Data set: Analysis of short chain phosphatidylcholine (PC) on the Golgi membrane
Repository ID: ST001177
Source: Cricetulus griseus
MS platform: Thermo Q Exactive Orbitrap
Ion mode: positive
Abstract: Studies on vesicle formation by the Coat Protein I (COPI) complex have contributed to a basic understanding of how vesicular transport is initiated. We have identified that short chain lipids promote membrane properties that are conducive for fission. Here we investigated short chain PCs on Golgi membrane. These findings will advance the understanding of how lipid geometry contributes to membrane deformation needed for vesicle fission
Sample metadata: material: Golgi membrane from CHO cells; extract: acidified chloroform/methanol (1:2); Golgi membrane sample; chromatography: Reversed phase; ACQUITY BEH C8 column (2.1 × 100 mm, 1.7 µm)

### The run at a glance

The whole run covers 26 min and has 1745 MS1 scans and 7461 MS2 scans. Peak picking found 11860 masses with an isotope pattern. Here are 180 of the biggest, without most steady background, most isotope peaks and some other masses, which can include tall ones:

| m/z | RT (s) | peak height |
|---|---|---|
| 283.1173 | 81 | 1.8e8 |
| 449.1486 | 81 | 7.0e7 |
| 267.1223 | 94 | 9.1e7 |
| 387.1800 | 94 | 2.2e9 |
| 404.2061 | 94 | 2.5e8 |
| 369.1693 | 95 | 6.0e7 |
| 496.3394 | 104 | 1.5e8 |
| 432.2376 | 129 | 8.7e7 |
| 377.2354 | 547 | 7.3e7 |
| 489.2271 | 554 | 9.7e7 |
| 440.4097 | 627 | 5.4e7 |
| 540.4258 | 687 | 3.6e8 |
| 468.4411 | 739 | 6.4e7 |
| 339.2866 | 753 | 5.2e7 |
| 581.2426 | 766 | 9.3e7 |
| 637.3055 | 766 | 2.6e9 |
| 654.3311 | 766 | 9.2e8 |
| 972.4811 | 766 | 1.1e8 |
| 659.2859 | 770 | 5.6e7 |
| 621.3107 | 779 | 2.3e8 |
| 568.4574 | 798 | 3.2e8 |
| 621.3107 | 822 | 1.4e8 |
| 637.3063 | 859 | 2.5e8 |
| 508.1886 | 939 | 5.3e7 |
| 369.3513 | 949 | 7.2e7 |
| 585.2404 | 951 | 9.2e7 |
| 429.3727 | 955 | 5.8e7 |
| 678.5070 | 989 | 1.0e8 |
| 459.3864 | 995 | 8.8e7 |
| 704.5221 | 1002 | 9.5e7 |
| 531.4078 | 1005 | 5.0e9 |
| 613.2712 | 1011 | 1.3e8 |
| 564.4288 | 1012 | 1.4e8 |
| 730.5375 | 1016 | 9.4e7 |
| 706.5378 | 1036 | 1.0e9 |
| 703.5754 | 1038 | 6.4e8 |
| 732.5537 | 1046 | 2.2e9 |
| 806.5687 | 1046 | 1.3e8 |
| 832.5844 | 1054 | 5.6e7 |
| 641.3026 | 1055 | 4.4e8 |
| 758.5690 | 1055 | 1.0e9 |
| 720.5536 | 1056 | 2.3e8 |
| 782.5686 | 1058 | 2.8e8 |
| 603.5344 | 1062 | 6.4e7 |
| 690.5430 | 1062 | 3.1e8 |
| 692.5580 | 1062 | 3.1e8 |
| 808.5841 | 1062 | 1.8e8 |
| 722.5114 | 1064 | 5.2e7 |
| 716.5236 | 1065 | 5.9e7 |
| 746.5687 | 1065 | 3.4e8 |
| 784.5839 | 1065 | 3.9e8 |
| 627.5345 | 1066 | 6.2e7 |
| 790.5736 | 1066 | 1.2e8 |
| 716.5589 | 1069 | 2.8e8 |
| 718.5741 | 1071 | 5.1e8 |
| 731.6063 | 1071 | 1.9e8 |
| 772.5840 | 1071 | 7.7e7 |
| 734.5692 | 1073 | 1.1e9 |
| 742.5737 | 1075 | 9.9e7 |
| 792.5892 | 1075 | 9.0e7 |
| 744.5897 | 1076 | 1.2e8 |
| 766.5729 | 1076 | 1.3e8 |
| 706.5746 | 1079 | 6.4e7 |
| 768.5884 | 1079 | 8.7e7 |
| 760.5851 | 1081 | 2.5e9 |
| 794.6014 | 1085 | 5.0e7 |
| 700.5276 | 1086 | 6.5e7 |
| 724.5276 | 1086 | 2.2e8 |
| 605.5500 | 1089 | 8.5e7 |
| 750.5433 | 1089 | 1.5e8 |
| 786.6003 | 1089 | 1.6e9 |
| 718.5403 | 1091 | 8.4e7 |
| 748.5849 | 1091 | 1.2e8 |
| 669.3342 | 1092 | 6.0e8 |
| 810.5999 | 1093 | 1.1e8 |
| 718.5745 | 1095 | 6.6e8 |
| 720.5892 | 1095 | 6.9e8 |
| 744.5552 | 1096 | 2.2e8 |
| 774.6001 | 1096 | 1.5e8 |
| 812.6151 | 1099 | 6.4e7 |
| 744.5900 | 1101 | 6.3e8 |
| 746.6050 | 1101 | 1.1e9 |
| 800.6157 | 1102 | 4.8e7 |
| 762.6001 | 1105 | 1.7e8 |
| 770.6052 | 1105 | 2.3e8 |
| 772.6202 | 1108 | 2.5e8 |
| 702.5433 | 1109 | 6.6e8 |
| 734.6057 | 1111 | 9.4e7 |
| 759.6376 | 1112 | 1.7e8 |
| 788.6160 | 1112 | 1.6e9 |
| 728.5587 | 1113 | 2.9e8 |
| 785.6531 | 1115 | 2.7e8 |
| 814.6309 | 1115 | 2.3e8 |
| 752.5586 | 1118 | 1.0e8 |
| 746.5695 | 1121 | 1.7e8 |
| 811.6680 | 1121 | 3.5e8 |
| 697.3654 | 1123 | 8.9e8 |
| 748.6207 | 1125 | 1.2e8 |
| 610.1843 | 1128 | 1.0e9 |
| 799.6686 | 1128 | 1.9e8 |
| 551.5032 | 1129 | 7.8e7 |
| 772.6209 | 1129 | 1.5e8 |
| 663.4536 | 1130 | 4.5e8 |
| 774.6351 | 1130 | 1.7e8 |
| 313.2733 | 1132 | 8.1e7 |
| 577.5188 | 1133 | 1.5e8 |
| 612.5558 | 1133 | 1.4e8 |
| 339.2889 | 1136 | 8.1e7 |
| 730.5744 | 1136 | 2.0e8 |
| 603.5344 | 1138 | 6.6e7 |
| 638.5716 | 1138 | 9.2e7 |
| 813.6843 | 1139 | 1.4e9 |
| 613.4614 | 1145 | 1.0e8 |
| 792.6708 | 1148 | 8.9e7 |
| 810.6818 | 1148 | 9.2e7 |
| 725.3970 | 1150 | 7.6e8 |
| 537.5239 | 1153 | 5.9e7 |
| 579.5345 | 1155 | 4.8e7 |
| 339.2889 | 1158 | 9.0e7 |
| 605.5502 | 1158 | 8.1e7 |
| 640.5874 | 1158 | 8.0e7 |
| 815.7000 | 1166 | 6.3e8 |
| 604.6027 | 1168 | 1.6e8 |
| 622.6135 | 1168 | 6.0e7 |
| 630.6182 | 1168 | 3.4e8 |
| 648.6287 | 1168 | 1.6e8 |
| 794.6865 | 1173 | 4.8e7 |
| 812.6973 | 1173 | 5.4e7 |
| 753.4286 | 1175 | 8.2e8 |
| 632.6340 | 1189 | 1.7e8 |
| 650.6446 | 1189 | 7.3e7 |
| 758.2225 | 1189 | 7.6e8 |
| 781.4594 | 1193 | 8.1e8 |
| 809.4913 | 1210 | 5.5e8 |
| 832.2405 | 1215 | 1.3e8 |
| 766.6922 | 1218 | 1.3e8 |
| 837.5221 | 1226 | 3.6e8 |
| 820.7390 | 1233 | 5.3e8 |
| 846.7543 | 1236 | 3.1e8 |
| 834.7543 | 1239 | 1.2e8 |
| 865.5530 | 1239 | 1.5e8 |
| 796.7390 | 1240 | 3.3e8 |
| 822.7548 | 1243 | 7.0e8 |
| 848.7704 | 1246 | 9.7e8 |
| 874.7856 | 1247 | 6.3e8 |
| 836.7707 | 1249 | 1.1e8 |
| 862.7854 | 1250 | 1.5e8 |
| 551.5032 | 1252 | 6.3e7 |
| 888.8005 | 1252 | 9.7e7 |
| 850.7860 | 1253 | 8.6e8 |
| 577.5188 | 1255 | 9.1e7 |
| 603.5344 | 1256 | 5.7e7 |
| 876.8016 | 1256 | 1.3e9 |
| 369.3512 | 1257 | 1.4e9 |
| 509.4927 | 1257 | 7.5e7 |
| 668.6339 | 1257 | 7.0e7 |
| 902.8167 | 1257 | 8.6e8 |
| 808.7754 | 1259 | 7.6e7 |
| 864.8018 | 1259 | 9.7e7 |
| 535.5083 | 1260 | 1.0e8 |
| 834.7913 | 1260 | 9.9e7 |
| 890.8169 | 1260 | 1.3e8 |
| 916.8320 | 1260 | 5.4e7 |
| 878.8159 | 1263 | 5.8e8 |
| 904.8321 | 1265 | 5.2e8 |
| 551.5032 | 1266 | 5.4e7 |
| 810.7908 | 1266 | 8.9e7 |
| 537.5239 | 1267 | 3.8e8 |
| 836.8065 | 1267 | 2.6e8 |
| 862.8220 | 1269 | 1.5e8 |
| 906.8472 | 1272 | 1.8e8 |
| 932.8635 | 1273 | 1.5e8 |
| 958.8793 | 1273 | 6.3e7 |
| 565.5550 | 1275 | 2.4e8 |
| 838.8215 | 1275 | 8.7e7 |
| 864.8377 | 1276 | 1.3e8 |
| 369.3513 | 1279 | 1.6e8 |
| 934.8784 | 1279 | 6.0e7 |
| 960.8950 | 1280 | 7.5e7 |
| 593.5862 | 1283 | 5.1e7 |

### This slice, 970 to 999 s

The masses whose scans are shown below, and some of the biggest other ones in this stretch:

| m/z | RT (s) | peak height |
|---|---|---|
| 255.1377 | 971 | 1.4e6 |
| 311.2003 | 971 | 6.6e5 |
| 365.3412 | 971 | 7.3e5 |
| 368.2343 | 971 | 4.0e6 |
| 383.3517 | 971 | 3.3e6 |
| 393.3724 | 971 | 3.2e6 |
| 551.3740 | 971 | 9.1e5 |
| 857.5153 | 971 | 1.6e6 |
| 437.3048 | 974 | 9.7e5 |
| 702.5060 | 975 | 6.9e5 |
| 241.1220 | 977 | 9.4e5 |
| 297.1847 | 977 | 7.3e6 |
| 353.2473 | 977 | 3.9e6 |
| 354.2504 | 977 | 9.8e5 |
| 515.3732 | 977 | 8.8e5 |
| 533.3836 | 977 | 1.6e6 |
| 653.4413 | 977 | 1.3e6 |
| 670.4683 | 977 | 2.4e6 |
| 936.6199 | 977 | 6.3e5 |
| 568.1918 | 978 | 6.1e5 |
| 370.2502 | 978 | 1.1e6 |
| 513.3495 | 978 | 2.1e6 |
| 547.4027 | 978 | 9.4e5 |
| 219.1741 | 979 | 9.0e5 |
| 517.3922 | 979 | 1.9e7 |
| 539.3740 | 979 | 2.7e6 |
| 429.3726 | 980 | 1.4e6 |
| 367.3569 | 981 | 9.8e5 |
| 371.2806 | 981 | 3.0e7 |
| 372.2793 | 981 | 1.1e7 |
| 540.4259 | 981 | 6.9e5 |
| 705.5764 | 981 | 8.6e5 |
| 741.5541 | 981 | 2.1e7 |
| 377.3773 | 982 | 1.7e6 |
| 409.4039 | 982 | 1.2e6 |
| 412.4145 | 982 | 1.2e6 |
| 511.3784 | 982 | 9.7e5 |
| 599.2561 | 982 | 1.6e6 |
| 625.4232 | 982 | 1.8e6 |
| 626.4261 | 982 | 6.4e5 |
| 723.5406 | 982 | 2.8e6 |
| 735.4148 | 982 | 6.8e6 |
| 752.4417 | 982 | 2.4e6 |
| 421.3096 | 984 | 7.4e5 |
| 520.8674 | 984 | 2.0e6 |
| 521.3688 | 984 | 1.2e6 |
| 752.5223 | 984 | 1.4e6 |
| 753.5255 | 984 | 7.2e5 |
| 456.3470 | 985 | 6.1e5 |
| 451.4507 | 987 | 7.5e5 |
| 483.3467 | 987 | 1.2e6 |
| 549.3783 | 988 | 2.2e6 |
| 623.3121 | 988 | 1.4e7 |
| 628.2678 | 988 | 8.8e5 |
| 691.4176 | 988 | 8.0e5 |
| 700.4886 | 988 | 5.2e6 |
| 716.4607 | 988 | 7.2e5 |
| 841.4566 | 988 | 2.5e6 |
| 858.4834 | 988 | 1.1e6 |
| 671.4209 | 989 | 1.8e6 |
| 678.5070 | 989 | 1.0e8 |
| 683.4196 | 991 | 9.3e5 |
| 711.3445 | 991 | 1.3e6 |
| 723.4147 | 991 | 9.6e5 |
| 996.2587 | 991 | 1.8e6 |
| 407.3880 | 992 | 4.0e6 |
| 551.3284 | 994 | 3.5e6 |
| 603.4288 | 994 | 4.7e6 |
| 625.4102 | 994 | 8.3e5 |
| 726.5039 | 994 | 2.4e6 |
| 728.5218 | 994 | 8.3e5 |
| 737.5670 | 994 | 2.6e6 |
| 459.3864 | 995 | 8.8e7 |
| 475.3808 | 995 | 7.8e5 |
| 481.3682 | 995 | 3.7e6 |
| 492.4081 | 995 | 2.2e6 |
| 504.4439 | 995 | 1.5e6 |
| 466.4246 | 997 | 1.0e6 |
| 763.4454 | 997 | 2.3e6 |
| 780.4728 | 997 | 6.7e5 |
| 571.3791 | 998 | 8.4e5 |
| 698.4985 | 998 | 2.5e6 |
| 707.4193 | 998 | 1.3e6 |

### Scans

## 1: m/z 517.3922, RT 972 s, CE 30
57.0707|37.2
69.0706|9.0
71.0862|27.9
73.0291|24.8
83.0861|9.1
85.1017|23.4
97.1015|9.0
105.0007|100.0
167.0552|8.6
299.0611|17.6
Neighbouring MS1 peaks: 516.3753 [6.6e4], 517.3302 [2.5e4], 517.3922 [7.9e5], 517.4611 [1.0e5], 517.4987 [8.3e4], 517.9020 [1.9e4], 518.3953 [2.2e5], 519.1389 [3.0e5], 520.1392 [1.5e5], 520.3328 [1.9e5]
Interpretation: Likely formula C29H56O5S ([M+H]+, ion C29H57O5S+). Likely class: Carboxylic acids and derivatives.

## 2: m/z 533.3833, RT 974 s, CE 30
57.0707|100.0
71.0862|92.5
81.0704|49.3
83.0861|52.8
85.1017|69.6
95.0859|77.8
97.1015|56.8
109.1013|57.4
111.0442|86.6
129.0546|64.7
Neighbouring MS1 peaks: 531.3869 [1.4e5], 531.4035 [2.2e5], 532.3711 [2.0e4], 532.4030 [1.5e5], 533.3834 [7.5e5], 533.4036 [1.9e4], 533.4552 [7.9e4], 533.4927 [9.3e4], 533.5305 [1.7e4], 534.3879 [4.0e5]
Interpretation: Ion formula probably C32H53O6+.

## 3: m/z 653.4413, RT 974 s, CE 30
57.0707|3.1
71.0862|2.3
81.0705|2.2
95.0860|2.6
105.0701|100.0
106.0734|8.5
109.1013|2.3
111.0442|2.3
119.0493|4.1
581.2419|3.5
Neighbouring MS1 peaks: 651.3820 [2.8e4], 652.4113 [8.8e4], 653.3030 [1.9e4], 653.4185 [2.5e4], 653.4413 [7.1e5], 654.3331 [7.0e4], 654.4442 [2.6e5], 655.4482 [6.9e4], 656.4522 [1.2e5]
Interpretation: Low-mass fragments fit 105.0701 C8H9+. Formula candidates: C40H61O7+, score 0.72. The first would be C40H60O7 as [M+H]+. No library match.

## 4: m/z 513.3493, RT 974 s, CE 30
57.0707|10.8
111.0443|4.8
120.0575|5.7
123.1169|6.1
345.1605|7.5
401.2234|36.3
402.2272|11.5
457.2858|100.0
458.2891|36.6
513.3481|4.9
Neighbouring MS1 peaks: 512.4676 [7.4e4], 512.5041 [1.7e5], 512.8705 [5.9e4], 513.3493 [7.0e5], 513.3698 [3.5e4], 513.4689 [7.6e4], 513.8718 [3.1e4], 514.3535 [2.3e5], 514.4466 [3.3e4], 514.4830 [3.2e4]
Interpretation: Ion formula probably C32H50O3P+.
Possible structures for C32H49O3P [M+H]+ (probability): CC(C)COp1oc2c(C(C)(C)C)cc(C(C)(C)C)cc2c2cc(C(C)(C)C)cc(C(C)(C)C)c2o1 12%; CCCCOp1oc2c(C(C)(C)C)cc(C(C)(C)C)cc2c2cc(C(C)(C)C)cc(C(C)(C)C)c2o1 (in silico) 8%; CC(C)COp1oc2c(CC(C)C)cc(CC(C)C)cc2c2cc(CC(C)C)cc(CC(C)C)c2o1 4%; something else 76%

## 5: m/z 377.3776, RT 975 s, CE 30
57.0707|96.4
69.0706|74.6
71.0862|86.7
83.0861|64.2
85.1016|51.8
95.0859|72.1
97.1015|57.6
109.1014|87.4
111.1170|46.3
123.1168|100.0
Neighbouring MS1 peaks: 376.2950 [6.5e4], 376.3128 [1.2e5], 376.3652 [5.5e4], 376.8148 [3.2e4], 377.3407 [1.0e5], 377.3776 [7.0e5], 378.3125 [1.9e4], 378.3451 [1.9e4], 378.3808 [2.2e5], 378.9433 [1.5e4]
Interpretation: Ion formula probably C26H49O+.

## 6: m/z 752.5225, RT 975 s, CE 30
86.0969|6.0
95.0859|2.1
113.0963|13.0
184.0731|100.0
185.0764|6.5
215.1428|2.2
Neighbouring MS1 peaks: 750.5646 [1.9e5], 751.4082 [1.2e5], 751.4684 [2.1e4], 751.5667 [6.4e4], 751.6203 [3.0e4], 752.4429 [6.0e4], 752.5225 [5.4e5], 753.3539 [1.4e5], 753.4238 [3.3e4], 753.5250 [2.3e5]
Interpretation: [M+H]+ of PC 34:5, C42H74NO8P (rule-based lipid annotation). Sum composition; the individual chains are not resolved.

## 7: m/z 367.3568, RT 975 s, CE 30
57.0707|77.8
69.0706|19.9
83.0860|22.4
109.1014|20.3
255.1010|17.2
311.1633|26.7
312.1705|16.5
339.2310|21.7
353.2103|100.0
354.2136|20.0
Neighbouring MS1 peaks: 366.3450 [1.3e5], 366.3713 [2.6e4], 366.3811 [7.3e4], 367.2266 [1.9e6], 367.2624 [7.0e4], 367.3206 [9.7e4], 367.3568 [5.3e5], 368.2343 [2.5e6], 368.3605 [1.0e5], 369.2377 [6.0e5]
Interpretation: Likely formula C24H46O2 ([M+H]+, ion C24H47O2+). The spectrum may be mixed.

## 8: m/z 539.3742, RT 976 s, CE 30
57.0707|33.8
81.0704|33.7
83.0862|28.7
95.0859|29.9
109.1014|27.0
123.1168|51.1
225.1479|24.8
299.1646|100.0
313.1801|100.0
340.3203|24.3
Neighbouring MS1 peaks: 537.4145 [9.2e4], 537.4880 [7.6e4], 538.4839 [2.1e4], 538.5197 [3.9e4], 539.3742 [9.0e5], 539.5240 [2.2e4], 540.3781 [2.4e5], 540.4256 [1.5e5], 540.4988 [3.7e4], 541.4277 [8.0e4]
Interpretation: Elutes with scan 1, and the two masses fit one molecule, C29H56O5S, as [M+H]+ there and [M+Na]+ here. The ion is then C29H56NaO5S+.

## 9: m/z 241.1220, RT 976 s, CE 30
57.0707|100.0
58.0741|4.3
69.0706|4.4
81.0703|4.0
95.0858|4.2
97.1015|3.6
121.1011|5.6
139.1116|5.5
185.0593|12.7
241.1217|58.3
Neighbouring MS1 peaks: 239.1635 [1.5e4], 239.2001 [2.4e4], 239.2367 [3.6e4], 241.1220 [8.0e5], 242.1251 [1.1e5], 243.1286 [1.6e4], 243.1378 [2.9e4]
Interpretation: Ion formula C16H17O2+; adduct and structure open.

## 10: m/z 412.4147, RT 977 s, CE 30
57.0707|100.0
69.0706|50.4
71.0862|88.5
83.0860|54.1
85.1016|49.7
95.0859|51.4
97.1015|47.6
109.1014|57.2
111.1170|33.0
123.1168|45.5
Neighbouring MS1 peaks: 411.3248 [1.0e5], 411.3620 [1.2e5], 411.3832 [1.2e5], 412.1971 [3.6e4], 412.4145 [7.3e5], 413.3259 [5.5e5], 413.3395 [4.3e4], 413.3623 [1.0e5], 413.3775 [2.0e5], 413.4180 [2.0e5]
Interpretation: Ion formula probably C26H54NO2+.

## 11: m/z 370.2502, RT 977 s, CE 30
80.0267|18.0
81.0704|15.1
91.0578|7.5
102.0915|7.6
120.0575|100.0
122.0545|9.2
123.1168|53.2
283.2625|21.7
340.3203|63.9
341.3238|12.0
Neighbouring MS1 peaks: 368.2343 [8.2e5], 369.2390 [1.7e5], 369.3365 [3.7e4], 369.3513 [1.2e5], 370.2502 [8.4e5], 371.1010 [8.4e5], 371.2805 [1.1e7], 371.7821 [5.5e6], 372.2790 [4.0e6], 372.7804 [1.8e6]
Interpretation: Low-mass fragments fit 102.0915 C5H12NO+, 81.0704 C6H9+. Formula: undetermined. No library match.

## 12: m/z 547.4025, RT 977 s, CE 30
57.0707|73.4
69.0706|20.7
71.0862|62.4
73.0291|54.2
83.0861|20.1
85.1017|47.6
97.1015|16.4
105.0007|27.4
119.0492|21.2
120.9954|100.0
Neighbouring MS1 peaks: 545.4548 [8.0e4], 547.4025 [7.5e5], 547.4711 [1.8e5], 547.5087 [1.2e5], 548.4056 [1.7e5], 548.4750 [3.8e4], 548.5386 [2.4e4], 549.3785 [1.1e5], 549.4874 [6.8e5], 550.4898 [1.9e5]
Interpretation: Low-mass fragments fit 85.1017 C6H13+, 83.0861 C6H11+, 73.0291 C3H5O2+, 71.0862 C5H11+, 69.0706 C5H9+. Formula: undetermined. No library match.

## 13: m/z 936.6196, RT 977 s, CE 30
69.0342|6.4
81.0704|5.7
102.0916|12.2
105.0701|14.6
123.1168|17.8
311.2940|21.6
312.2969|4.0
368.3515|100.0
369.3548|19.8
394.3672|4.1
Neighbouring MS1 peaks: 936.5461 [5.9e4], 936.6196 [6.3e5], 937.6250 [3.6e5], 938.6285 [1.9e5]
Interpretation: Low-mass fragments fit 105.0701 C8H9+, 102.0916 C5H12NO+, 81.0704 C6H9+, 69.0342 C4H5O+. Formula: undetermined. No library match.

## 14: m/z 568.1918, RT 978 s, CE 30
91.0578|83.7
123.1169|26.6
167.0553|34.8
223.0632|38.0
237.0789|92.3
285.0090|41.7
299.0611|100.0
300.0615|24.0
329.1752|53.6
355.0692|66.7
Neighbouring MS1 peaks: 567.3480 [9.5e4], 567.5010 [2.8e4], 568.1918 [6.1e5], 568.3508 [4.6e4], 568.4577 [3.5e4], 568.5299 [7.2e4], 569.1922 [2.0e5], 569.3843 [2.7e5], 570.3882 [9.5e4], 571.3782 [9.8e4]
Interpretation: Reads as siloxane background ion.

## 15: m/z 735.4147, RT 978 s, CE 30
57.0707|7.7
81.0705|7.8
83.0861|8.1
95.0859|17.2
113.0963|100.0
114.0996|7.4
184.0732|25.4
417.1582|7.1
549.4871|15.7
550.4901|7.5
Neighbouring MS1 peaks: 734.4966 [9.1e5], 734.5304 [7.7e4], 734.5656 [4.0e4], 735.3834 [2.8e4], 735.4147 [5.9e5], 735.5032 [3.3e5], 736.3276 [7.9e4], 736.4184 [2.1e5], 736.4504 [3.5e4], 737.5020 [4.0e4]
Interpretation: Low-mass fragments fit 113.0963 C7H13O+, 95.0859 C7H11+, 83.0861 C6H11+, 81.0705 C6H9+. Formula: undetermined. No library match.

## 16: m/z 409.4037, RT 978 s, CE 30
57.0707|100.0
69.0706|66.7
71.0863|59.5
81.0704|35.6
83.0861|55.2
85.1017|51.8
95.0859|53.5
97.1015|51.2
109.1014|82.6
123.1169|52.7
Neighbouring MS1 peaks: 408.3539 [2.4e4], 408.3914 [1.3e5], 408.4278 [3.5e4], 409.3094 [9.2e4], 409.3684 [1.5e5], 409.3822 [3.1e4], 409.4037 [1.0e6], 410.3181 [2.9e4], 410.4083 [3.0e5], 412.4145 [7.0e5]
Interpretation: Likely formula C27H52O2 ([M+H]+, ion C27H53O2+).

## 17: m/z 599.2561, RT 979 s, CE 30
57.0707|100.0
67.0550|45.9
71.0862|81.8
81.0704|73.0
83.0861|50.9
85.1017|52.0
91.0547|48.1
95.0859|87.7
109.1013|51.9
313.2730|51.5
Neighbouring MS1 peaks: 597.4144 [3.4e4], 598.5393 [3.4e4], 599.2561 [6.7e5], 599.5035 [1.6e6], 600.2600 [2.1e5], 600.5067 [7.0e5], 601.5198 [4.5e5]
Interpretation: Low-mass fragments fit 109.1013 C8H13+, 95.0859 C7H11+, 85.1017 C6H13+, 81.0704 C6H9+, 71.0862 C5H11+. Formula: undetermined. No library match. The spectrum may be mixed.

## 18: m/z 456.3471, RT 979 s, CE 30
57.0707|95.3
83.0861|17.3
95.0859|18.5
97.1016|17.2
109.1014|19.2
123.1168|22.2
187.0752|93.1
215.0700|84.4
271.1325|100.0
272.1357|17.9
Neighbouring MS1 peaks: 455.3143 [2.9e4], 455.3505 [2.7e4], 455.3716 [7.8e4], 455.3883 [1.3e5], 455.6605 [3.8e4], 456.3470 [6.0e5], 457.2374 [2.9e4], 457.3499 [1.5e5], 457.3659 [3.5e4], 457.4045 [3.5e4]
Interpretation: Ion formula probably C29H46NO3+.

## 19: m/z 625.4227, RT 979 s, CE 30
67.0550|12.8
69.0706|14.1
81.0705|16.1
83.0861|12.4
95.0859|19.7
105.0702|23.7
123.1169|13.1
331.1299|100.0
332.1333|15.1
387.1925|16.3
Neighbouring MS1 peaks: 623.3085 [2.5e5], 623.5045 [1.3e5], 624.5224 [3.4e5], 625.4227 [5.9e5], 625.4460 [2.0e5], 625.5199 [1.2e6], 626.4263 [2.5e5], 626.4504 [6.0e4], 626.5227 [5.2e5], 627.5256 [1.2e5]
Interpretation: Low-mass fragments fit 105.0702 C8H9+, 95.0859 C7H11+, 83.0861 C6H11+, 81.0705 C6H9+, 69.0706 C5H9+. Formula: undetermined. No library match. The spectrum may be mixed.

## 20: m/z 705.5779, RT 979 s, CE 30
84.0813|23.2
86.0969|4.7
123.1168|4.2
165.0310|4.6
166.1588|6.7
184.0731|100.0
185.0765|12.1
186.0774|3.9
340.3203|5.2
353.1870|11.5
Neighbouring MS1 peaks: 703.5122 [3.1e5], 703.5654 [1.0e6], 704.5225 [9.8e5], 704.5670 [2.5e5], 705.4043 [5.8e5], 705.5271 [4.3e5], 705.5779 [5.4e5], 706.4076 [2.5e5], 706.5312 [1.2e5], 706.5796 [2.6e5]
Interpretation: Low-mass fragments fit 166.1588 C11H20N+, 84.0813 C5H10N+. Often a marker: 84.0813 (lysine or pipecolate immonium); isomers are possible. Formula: undetermined. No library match. The spectrum may be mixed.

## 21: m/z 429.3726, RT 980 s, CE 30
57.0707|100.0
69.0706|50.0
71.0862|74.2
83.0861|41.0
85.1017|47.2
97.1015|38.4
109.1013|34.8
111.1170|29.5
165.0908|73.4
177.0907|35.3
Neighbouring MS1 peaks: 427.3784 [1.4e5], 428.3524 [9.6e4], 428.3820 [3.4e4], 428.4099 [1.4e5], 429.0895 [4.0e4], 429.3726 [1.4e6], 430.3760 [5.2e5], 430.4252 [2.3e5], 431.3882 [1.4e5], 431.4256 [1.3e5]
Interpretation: Ion formula probably C29H49O2+.

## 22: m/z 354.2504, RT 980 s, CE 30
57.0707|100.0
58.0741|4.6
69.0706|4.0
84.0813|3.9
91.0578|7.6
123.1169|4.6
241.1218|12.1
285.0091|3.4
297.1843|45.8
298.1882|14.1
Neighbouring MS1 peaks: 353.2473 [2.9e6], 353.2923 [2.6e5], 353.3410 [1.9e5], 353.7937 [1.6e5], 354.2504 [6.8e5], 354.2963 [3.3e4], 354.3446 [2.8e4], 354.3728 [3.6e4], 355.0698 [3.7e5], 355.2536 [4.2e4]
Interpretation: Ion formula probably C24H33O2+. What was isolated is the M+1 isotope of that ion.

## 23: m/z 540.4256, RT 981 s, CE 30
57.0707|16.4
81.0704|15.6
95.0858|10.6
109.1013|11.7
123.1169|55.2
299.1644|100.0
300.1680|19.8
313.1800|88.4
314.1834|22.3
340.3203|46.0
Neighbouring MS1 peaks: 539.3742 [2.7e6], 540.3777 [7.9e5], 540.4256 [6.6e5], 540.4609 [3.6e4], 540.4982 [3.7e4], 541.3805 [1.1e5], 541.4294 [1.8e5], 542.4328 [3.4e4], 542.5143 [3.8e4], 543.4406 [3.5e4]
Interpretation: Low-mass fragments fit 109.1013 C8H13+, 95.0858 C7H11+, 81.0704 C6H9+. Formula: undetermined. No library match. The spectrum may be mixed.

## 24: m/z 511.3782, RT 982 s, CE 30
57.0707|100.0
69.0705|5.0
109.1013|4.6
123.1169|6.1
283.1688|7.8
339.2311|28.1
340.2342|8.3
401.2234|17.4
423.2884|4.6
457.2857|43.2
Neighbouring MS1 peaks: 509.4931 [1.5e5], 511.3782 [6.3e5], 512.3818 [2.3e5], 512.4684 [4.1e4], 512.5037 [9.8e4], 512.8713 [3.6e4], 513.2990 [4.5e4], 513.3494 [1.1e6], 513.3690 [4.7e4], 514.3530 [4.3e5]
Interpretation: Ion formula probably C33H51O4+.

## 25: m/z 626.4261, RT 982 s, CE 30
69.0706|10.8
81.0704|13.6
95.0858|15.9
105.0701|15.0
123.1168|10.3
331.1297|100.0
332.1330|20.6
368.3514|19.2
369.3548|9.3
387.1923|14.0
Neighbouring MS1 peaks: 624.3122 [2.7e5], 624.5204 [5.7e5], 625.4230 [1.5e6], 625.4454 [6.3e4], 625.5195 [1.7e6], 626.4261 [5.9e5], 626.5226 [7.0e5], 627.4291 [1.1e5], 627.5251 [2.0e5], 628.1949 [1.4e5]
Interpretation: Ion formula probably C34H60NO9+. The call may need more than this one scan. The spectrum may be mixed.

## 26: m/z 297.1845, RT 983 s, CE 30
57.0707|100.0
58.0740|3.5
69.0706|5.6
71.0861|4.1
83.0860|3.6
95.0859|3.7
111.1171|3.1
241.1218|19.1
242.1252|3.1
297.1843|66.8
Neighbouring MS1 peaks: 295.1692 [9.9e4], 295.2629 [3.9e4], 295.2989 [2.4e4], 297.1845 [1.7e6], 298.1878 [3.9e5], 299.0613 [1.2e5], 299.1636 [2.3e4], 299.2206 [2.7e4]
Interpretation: Likely formula C20H24O2 ([M+H]+, ion C20H25O2+).

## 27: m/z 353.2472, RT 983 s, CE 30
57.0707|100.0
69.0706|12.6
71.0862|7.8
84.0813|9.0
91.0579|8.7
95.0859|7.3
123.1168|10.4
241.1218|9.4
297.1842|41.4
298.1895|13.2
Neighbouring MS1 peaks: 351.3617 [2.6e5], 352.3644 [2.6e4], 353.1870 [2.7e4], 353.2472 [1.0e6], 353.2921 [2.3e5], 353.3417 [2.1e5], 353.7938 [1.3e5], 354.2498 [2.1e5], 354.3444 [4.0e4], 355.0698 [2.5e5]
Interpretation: Precursor loses C4H8 to 297.1842. Ion formula probably C24H33O2+. Possibly formed in the source.

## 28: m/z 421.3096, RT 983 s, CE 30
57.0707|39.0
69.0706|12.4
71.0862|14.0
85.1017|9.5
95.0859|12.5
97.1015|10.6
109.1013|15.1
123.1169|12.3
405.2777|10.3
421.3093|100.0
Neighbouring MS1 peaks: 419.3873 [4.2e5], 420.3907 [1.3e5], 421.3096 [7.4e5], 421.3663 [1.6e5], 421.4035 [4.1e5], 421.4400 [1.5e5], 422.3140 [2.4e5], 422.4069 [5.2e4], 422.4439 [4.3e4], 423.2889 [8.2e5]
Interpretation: Low-mass fragments fit 109.1013 C8H13+, 97.1015 C7H13+, 95.0859 C7H11+, 71.0862 C5H11+, 69.0706 C5H9+. Formula: undetermined. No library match.

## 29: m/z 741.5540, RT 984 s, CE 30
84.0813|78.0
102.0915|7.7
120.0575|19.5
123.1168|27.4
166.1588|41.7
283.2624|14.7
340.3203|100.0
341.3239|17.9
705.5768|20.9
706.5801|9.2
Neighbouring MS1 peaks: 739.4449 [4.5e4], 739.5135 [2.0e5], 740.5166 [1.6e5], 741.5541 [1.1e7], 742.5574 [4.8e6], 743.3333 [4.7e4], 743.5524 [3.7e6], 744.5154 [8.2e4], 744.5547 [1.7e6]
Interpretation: Low-mass fragments fit 166.1588 C11H20N+, 102.0915 C5H12NO+, 84.0813 C5H10N+. Often a marker: 84.0813 (lysine or pipecolate immonium); isomers are possible. Formula: undetermined. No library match.

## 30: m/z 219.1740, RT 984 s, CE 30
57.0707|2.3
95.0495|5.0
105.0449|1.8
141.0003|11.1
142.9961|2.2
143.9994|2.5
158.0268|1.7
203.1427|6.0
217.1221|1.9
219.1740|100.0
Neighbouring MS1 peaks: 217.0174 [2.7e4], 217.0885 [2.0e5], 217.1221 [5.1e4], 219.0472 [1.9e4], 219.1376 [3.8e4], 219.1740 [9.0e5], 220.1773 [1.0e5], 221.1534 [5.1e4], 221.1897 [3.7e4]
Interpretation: Ion formula probably C15H23O+.

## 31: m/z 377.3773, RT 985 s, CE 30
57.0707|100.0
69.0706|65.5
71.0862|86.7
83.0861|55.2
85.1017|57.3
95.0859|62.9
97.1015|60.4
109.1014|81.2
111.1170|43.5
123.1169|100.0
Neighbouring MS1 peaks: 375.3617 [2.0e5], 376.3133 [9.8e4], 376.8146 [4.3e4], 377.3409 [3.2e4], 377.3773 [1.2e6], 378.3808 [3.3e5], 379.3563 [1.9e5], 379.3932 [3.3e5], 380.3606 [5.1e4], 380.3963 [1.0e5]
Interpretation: Ion formula probably C26H49O+.

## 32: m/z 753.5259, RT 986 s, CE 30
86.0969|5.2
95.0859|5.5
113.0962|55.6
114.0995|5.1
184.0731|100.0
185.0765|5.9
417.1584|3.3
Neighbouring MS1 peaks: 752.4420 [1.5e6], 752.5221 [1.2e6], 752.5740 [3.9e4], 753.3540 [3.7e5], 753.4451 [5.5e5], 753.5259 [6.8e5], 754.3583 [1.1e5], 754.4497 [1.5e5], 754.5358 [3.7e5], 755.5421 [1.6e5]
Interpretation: Lipid PC 34:5 (C42H74NO8P, [M+H]+); chains and positions are not fixed. What was isolated is the M+1 isotope of that ion. The spectrum may be mixed.

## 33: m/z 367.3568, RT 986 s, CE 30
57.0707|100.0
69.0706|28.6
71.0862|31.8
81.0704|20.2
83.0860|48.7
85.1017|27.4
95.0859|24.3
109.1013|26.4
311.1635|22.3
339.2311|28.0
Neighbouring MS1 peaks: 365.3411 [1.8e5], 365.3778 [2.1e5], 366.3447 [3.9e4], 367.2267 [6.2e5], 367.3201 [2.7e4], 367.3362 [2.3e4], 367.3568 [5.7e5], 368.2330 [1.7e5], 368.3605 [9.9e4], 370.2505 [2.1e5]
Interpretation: Likely formula C24H46O2 ([M+H]+, ion C24H47O2+).

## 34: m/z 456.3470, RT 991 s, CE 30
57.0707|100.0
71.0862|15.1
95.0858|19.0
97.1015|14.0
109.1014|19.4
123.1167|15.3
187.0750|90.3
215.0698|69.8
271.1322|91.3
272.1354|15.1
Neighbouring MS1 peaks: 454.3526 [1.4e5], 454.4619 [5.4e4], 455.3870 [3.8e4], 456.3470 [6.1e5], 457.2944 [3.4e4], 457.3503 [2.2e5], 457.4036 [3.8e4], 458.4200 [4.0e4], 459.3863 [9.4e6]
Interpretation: Ion formula probably C29H46NO3+.

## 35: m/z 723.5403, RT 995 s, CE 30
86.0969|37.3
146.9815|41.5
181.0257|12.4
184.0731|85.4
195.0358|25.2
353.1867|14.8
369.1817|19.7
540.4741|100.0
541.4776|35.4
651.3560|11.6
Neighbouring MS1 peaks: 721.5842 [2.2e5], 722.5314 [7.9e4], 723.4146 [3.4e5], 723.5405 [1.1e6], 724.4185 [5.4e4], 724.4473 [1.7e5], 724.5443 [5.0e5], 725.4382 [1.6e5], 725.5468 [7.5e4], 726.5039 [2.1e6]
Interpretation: Ion formula probably C39H77N2NaO6P+.

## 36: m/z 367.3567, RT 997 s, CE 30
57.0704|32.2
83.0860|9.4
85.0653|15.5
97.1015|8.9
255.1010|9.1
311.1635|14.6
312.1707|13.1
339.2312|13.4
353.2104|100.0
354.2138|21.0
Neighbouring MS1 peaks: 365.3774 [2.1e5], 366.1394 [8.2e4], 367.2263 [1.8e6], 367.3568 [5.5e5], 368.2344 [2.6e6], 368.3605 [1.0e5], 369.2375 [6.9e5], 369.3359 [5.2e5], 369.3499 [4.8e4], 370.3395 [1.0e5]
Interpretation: Likely formula C24H46O2 ([M+H]+, ion C24H47O2+). Some main peaks are unassigned, so the spectrum may be mixed. The spectrum may be mixed.

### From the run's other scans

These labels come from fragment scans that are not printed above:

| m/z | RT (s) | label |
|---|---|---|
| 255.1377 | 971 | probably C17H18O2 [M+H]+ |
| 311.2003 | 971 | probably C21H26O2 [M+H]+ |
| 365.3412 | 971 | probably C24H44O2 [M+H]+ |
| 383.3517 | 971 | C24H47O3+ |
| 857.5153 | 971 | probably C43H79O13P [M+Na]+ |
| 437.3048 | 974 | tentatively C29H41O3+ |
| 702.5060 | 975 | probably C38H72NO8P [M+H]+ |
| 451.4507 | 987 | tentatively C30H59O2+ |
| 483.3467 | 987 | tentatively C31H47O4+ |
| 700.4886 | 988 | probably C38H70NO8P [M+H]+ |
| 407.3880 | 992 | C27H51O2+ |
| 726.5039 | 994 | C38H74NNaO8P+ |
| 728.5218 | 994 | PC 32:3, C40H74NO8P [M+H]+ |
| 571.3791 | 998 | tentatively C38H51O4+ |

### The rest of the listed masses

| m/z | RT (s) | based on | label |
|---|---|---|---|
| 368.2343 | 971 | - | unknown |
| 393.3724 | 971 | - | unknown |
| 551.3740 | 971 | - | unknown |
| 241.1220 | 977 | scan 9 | C16H17O2+ |
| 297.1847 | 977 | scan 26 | probably C20H24O2 [M+H]+ |
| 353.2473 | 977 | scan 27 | tentatively C24H33O2+ |
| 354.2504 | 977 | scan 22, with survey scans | probably an isotope peak of 353.2473 |
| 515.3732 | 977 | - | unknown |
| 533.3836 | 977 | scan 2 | tentatively C32H53O6+ |
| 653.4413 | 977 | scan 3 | unknown |
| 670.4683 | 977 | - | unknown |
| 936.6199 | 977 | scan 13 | unknown |
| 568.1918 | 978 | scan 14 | probably a siloxane background ion |
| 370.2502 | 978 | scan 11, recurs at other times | unknown (perhaps background, or a peak's tail) |
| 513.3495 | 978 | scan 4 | tentatively C32H50O3P+ |
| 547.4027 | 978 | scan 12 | unknown |
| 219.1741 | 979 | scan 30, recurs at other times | tentatively C15H23O+ (perhaps background, or a peak's tail) |
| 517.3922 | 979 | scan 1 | probably C29H56O5S [M+H]+ |
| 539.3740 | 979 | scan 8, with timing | probably [M+Na]+ of the molecule that gives 517.3922 (C29H56O5S) |
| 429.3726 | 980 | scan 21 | tentatively C29H49O2+ |
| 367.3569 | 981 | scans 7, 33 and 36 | probably C24H46O2 [M+H]+ (the spectrum may be mixed) |
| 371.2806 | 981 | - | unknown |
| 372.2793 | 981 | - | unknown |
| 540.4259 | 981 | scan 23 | unknown |
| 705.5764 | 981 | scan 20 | unknown |
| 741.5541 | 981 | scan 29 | unknown |
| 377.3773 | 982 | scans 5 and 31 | tentatively C26H49O+ |
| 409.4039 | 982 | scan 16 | probably C27H52O2 [M+H]+ |
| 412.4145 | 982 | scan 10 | tentatively C26H54NO2+ |
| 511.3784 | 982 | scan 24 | tentatively C33H51O4+ |
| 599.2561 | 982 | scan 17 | unknown |
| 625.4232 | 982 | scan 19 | unknown |
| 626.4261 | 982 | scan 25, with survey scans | probably an isotope peak of 625.4232, and not the ion that its scan alone suggests |
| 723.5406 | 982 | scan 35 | tentatively C39H77N2NaO6P+ |
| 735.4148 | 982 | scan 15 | unknown |
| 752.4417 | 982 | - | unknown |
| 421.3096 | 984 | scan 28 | unknown |
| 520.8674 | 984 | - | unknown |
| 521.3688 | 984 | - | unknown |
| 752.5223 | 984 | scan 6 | PC 34:5, C42H74NO8P [M+H]+ |
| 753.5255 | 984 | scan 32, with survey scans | probably an isotope peak of 752.5223 |
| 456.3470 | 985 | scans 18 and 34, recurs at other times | tentatively C29H46NO3+ (perhaps background, or a peak's tail) |
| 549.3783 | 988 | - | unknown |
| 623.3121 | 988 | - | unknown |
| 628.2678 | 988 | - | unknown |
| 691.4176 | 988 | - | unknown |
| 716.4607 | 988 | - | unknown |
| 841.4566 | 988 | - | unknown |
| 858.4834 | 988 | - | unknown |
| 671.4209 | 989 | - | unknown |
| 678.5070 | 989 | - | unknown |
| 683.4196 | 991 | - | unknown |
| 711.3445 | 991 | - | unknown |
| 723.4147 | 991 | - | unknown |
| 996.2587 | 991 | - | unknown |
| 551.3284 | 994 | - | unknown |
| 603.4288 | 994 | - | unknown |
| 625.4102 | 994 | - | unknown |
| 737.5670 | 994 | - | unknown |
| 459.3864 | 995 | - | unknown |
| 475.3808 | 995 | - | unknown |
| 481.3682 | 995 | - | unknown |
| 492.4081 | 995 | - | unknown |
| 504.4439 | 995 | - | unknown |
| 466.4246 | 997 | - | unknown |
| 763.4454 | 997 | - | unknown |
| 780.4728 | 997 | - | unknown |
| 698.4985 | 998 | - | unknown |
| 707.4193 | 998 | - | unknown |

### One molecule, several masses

- At 979 s, 2 masses probably come from one molecule, C29H56O5S: 517.3922 [M+H]+ and 539.3740 [M+Na]+.